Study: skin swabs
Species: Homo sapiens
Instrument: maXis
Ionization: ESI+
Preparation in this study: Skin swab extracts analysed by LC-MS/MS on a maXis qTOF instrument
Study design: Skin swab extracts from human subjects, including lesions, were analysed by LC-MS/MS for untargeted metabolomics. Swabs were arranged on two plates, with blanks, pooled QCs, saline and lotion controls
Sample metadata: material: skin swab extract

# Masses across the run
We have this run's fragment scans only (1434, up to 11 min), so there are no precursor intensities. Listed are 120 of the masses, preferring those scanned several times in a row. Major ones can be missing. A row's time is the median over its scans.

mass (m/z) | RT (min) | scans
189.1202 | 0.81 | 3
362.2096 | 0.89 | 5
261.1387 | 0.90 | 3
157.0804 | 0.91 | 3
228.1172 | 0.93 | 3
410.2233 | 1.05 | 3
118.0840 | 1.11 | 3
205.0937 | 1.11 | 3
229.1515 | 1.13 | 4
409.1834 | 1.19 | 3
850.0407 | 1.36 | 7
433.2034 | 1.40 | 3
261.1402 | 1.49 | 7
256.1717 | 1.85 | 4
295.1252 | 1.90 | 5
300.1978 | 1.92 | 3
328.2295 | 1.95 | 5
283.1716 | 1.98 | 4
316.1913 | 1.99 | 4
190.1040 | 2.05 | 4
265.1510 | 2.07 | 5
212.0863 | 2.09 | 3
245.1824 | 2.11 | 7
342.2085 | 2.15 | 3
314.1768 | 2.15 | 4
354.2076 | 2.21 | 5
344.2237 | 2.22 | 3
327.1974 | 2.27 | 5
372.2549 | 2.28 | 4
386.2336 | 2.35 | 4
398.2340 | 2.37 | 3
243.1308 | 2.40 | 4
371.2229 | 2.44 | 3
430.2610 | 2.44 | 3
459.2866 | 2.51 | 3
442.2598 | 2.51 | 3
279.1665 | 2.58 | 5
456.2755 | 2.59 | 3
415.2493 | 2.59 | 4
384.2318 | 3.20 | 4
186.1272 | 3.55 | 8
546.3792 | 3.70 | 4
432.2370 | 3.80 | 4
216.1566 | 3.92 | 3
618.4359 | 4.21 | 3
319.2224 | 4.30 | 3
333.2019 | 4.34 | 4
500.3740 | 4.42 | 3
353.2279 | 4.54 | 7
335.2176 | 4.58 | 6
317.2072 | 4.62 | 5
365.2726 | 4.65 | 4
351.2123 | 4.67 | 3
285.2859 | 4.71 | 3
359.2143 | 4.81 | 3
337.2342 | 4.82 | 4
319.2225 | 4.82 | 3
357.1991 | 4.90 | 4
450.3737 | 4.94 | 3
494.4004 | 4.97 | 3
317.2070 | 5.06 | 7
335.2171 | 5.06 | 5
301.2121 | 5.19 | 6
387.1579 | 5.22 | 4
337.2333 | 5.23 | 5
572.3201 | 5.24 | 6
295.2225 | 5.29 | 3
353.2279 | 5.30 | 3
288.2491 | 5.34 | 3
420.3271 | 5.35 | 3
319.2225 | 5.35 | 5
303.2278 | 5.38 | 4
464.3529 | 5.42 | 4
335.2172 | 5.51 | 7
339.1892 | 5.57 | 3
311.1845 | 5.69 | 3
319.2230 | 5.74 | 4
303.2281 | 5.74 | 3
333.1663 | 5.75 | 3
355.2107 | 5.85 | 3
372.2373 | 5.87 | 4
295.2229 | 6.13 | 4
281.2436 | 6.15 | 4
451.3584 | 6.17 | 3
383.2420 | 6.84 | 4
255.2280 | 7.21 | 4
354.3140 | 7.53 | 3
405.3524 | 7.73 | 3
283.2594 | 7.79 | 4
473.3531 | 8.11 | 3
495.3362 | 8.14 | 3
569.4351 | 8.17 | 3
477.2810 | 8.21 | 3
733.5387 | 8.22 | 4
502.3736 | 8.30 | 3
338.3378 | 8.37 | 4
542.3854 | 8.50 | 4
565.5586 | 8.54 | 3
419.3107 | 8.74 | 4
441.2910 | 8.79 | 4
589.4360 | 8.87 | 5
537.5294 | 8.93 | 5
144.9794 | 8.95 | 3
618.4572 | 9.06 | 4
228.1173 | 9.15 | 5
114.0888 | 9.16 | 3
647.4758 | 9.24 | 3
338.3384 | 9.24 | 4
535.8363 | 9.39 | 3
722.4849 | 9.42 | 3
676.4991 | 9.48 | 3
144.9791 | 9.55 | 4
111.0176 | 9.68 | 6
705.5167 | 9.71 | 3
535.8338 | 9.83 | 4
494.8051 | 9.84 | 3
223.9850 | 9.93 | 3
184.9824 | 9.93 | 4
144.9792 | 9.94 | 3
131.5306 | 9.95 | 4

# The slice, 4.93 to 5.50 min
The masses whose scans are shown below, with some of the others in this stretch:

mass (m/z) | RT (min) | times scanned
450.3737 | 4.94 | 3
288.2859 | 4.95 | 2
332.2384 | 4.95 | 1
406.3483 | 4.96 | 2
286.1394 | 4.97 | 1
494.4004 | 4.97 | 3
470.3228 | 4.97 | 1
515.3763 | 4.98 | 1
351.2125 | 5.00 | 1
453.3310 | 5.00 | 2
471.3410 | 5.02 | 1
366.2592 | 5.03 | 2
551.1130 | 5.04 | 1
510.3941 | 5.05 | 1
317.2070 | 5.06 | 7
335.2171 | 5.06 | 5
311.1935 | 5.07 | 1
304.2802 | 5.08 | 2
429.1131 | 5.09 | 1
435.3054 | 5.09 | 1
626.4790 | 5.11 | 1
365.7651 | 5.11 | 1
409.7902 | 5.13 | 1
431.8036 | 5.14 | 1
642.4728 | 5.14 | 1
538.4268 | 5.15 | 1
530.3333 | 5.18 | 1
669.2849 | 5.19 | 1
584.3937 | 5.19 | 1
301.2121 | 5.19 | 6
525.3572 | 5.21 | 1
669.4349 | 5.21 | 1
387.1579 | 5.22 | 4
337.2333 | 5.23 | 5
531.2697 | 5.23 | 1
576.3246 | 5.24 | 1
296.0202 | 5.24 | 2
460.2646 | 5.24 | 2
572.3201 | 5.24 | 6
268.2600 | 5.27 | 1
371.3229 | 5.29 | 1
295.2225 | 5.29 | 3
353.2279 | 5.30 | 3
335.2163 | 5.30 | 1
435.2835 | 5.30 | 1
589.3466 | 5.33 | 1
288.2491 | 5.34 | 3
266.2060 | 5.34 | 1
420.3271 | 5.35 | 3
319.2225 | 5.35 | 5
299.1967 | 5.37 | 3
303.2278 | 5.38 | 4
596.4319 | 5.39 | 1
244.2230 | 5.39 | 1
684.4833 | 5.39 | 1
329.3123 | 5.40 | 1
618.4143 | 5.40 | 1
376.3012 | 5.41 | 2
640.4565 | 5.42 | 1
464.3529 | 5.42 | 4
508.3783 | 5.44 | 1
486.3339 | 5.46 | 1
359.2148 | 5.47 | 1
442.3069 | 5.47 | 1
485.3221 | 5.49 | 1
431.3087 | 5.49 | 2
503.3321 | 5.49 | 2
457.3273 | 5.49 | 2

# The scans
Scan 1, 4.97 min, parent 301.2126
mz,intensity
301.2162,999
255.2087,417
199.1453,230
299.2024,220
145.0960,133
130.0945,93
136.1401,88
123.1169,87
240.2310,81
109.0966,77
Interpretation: Ion formula C20H29O2+; adduct and structure open. This scan alone may not settle the call.

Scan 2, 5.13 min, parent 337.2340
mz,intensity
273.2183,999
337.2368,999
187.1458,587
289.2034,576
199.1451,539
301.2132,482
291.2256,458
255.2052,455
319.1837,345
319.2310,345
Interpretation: Ion formula C20H33O4+; adduct and structure open. This scan alone may not settle the call. Much of the strong signal is not assigned to this ion.

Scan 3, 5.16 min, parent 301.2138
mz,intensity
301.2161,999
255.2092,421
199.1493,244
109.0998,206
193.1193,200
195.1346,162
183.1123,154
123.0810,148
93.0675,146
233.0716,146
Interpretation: Best ion formula, uncertain: C20H29O2+. This scan alone may not settle the call.

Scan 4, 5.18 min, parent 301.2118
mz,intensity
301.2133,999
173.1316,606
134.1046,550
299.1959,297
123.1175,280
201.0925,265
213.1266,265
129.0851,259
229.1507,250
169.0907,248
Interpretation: Candidate ion formulas, none certain: C15H29N2O4+, score 0.65. The first would be C15H28N2O4 as [M+H]+. Under C15H29N2O4+: fragment formulas: 173.1316 C13H17+, 123.1175 C9H15+.

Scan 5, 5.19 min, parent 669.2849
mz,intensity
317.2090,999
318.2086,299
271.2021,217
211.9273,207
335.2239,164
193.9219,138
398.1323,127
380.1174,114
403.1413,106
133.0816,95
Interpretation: Unknown.

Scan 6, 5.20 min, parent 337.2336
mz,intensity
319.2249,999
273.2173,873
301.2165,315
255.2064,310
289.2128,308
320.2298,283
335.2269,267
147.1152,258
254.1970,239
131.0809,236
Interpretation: Best ion formula, uncertain: C20H33O4+.

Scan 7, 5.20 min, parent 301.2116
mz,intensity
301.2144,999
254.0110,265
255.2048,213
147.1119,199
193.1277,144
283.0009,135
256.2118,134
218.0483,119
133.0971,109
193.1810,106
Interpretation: Mass differences fit CH2O2 to 255.2048.

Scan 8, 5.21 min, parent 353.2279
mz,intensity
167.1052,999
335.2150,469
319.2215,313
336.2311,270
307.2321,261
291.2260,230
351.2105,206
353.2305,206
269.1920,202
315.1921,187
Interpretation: Best ion formula, uncertain: C20H33O5+. This scan alone may not settle the call. Much of the strong signal is not assigned to this ion.

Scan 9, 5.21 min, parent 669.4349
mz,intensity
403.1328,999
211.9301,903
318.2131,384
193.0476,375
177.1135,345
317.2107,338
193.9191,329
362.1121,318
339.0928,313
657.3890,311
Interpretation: Best ion formula, uncertain: C40H61O8+. This ion alone may not settle the call. Much of the strong signal is not assigned to this ion.

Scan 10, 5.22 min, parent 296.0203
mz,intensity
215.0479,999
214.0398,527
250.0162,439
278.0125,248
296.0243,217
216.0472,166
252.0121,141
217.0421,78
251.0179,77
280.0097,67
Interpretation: Mass differences fit CH2O2 to 250.0162. Candidate ion formulas, none certain: C13H11FNO2S2+, score 0.46; C14H12Cl2NO2+, score 0.18.

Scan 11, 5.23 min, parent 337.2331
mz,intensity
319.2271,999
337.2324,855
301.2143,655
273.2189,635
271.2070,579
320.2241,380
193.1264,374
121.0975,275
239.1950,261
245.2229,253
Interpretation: Mass differences fit 2 H2O to 301.2143, CH2O2 + H2O to 273.2189.

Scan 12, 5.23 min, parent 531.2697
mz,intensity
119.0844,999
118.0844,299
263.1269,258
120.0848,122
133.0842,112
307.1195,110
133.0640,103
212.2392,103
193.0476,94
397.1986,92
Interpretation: Fragments with one fitting formula: 118.0844 C5H12NO2+.

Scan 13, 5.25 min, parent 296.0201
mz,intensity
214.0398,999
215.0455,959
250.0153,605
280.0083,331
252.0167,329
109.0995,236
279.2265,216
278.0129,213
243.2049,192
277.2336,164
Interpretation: Mass differences fit CH2O2 to 250.0153.

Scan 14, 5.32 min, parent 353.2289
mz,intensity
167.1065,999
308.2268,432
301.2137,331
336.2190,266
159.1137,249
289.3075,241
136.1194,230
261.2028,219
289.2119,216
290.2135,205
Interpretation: Ion formula C20H33O5+; adduct and structure open. This scan alone may not settle the call. Much of the strong signal is not assigned to this ion.

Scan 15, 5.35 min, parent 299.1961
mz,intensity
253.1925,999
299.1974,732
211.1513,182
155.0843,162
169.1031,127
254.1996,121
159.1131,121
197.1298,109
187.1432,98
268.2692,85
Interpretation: Mass differences fit CH2O2 to 253.1925. Candidate ion formulas, none certain: C15H27N2O4+, score 0.72. The first would be C15H26N2O4 as [M+H]+. Under C15H27N2O4+: assigned ions: 253.1925 C14H25N2O2+, 197.1298 C10H17N2O2+, 187.1432 C9H19N2O2+, 159.1131 C7H15N2O2+, 155.0843 C12H11+.

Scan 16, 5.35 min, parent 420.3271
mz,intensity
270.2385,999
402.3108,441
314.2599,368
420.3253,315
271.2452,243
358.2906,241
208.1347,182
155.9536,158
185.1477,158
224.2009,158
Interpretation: Best ion formula, uncertain: C22H46NO6+. This scan alone may not settle the call.

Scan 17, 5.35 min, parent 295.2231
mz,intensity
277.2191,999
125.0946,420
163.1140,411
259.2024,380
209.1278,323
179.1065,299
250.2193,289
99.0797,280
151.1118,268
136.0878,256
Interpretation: Best ion formula, uncertain: C18H31O3+. This scan alone may not settle the call.

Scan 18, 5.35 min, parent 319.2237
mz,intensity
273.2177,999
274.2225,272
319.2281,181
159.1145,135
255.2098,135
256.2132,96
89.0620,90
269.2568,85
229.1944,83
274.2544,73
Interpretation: C20H31O3+; most likely C20H30O3 as [M+H]+. No structure assigned. This scan alone may not settle the call.
Candidates for C20H30O3 [M+H]+, with the chance of each:
  0.22 Isosteviol, CC12CCC3C(CCC4C(C)(C(=O)O)CCCC34C)(CC1=O)C2
  0.03 Steviol, C=C1CC23CCC4C(C)(C(=O)O)CCCC4(C)C2CCC1(O)C3
  0.75 not listed
Annotated peaks:
  319.2281: C20H31O3+ precursor
  273.2177: C19H29O+ (loss of CH2O2)
  255.2098: C19H27+ (loss of CH2O2 + H2O)
  229.1944: C17H25+ (loss of C3H6O3)

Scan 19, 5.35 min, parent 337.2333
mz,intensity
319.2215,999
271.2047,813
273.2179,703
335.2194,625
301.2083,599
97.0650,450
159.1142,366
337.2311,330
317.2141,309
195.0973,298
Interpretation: Ion formula C20H33O4+; adduct and structure open. This scan alone may not settle the call.

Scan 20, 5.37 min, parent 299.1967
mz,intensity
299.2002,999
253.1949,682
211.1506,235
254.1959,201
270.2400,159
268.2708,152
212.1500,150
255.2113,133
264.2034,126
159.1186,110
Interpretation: Ion formula C20H27O2+; adduct and structure open. This scan alone may not settle the call.

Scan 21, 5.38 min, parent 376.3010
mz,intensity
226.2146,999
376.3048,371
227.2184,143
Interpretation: Best ion formula, uncertain: C20H42NO5+.
Candidates for C20H41NO5 [M+H]+, with the chance of each:
  0.13 CCCCCCCCCCCC(=O)NCCOCCOCCOCCO
  0.87 not listed
Annotated peaks:
  376.3048: C20H42NO5+ precursor
  226.2146: C14H28NO+

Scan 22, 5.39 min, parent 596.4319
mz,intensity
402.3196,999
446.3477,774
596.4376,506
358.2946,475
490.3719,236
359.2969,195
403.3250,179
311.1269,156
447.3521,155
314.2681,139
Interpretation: C30H62NO10+; most likely C30H61NO10 as [M+H]+. No structure assigned.
Candidates for C30H61NO10 [M+H]+, with the chance of each:
  0.16 CCCCCCCCCCCC(=O)N(CCOCCOCCOCCO)CCOCCOCCOCCOCCO (in silico)
  0.06 CCCCCCCCCCCC(=O)NCCOCCOCCOCCOCCOCCOCCOCCOCCO
  0.78 not listed
Annotated peaks:
  596.4376: C30H62NO10+ precursor
  490.3719: C26H52NO7+
  446.3477: C24H48NO6+
  402.3196: C22H44NO5+
  358.2946: C20H40NO4+
  314.2681: C18H36NO3+

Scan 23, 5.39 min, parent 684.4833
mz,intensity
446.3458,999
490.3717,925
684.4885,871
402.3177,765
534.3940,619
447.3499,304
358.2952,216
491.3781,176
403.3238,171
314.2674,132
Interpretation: Candidate ion formulas, none certain: C41H66NO7+, score 0.34.

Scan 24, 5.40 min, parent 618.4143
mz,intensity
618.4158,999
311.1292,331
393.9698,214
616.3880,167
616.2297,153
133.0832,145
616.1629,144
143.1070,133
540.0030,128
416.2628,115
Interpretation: Elutes with scan 22, and together they fit one molecule, C30H61NO10, as [M+H]+ there and [M+Na]+ here. So this ion is probably C30H61NNaO10+.

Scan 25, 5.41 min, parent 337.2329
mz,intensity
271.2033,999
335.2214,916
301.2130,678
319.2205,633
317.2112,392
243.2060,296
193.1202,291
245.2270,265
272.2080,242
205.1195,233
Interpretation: Ion formula C20H33O4+; adduct and structure open. This scan alone may not settle the call.

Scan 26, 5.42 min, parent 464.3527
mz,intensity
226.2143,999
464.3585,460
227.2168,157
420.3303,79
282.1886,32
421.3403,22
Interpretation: Likely CCCCCCCCCCCC(=O)NCCOCCOCCOCCOCCOCCO or a close isomer (C24H49NO7, [M+H]+). Class: Carboxylic acids and derivatives.
Annotated peaks:
  464.3585: C24H50NO7+ precursor
  420.3303: C22H46NO6+ (loss of C2H4O)
  226.2143: C14H28NO+

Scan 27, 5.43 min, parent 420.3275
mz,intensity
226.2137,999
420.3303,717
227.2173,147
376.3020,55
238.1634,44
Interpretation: Tentatively CCCCCCCCCCCC(=O)NCCOCCOCCOCCOCCO or a related isomer (C22H45NO6, [M+H]+). This scan alone may not settle the call.
Annotated peaks:
  420.3303: C22H46NO6+ precursor
  376.3020: C20H42NO5+ (loss of C2H4O)
  238.1634: C10H24NO5+
  226.2137: C14H28NO+

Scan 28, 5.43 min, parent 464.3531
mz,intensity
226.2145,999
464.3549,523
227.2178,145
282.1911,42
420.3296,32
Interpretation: Likely CCCCCCCCCCCC(=O)NCCOCCOCCOCCOCCOCCO or a close isomer (C24H49NO7, [M+H]+). Class: Carboxylic acids and derivatives.
Annotated peaks:
  464.3549: C24H50NO7+ precursor
  282.1911: C12H28NO6+
  226.2145: C14H28NO+

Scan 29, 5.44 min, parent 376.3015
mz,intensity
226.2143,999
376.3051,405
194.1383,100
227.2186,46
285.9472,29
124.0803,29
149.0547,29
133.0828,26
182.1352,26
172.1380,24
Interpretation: Best ion formula, uncertain: C20H42NO5+. This scan alone may not settle the call.
Annotated peaks:
  376.3051: C20H42NO5+ precursor
  226.2143: C14H28NO+
  194.1383: C8H20NO4+

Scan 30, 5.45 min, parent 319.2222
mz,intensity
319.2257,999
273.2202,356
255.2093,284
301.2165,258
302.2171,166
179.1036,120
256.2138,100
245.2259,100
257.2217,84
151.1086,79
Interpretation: No confident match or formula.

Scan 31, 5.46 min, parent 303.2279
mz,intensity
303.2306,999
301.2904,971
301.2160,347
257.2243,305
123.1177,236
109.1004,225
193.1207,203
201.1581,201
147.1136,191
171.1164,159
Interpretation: Best ion formula, uncertain: C20H31O2+. This scan alone may not settle the call.

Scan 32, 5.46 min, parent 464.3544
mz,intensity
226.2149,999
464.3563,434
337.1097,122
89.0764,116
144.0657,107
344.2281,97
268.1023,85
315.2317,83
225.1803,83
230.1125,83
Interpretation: Likely CCCCCCCCCCCC(=O)NCCOCCOCCOCCOCCOCCO or a close isomer (C24H49NO7, [M+H]+). This scan alone may not settle the call.
Annotated peaks:
  464.3563: C24H50NO7+ precursor
  226.2149: C14H28NO+
  144.0657: C6H10NO3+

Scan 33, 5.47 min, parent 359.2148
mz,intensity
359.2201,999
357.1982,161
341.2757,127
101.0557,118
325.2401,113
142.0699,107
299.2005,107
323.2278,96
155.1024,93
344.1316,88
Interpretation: Best ion formula, uncertain: C20H32NaO4+. This scan alone may not settle the call.

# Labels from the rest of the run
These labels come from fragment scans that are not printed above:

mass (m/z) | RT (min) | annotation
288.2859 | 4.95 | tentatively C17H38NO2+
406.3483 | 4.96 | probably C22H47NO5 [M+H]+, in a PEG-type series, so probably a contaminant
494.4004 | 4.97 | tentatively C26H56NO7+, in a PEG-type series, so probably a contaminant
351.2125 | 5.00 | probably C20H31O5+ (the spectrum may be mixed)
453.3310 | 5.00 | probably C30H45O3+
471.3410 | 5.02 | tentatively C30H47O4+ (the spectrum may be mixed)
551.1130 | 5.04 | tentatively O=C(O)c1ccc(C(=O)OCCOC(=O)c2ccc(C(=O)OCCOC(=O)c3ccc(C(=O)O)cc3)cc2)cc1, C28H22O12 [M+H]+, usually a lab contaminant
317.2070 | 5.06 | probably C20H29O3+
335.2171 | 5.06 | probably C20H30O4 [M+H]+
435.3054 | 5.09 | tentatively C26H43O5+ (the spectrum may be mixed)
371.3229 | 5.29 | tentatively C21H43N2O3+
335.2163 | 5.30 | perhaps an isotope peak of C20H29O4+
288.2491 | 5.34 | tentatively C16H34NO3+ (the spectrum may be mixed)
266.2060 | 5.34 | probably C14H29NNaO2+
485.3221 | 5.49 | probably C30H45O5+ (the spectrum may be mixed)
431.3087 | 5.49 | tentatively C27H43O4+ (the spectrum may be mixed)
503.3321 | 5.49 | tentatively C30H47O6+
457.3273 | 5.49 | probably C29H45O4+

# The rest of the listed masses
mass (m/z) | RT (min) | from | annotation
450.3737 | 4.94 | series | probably a PEG-type polymer or detergent, in a series 44.026 Da apart in neutral mass
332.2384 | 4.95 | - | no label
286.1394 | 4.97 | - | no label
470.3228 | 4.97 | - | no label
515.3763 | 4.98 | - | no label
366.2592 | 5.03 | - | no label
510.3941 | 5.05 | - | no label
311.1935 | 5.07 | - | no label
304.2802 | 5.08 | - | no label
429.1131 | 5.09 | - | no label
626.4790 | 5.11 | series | probably a PEG-type polymer or detergent, in a series 44.026 Da apart in neutral mass
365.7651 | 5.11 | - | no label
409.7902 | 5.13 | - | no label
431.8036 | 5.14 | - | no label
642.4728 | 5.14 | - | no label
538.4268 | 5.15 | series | probably a PEG-type polymer or detergent, in a series 44.026 Da apart in neutral mass
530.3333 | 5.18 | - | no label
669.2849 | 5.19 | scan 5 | no label
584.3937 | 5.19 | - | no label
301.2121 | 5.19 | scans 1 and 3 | probably C20H29O2+
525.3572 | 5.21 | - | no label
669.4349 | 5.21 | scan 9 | tentatively C40H61O8+ (the spectrum may be mixed)
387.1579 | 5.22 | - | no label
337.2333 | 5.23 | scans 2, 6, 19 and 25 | probably C20H33O4+ (the spectrum may be mixed)
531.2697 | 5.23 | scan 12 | no label
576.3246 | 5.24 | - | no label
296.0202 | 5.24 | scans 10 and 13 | no label
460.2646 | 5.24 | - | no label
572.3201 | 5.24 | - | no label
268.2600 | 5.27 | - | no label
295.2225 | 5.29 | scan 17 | tentatively C18H31O3+
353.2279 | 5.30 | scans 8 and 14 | tentatively C20H33O5+ (the spectrum may be mixed)
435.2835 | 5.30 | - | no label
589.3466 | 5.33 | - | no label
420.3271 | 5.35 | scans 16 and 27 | tentatively CCCCCCCCCCCC(=O)NCCOCCOCCOCCOCCO or an isomer, C22H45NO6 [M+H]+, usually a lab contaminant
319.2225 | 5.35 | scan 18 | probably C20H30O3 [M+H]+
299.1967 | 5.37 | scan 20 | probably C20H27O2+
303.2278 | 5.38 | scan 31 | tentatively C20H31O2+
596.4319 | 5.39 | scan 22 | probably C30H61NO10 [M+H]+, in a PEG-type series, so probably a contaminant
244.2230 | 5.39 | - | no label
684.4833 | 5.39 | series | probably a PEG-type polymer or detergent, in a series 44.026 Da apart in neutral mass
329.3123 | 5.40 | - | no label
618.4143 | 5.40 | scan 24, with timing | probably [M+Na]+ of the molecule that gives 596.4319 (C30H61NO10), in a PEG-type series, so probably a contaminant
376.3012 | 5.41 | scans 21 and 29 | tentatively C20H42NO5+, in a PEG-type series, so probably a contaminant
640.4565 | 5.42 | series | probably a PEG-type polymer or detergent, in a series 44.026 Da apart in neutral mass
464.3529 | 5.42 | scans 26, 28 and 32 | likely CCCCCCCCCCCC(=O)NCCOCCOCCOCCOCCOCCO or an isomer, C24H49NO7 [M+H]+, usually a lab contaminant
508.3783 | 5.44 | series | probably a PEG-type polymer or detergent, in a series 44.026 Da apart in neutral mass
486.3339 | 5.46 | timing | probably [M+Na]+ of the molecule that gives 464.3529 (likely CCCCCCCCCCCC(=O)NCCOCCOCCOCCOCCOCCO or an isomer), usually a lab contaminant
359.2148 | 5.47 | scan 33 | tentatively C20H32NaO4+
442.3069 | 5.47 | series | probably a PEG-type polymer or detergent, in a series 44.026 Da apart in neutral mass

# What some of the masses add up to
- At 5.39 min, 2 masses probably come from one molecule, C30H61NO10, in a PEG-type series, so probably a contaminant: 596.4319 [M+H]+ and 618.4143 [M+Na]+.
- At 5.42 min, 2 masses probably come from one molecule, likely CCCCCCCCCCCC(=O)NCCOCCOCCOCCOCCOCCO or an isomer (C24H49NO7), usually a lab contaminant: 464.3529 [M+H]+ and 486.3339 [M+Na]+.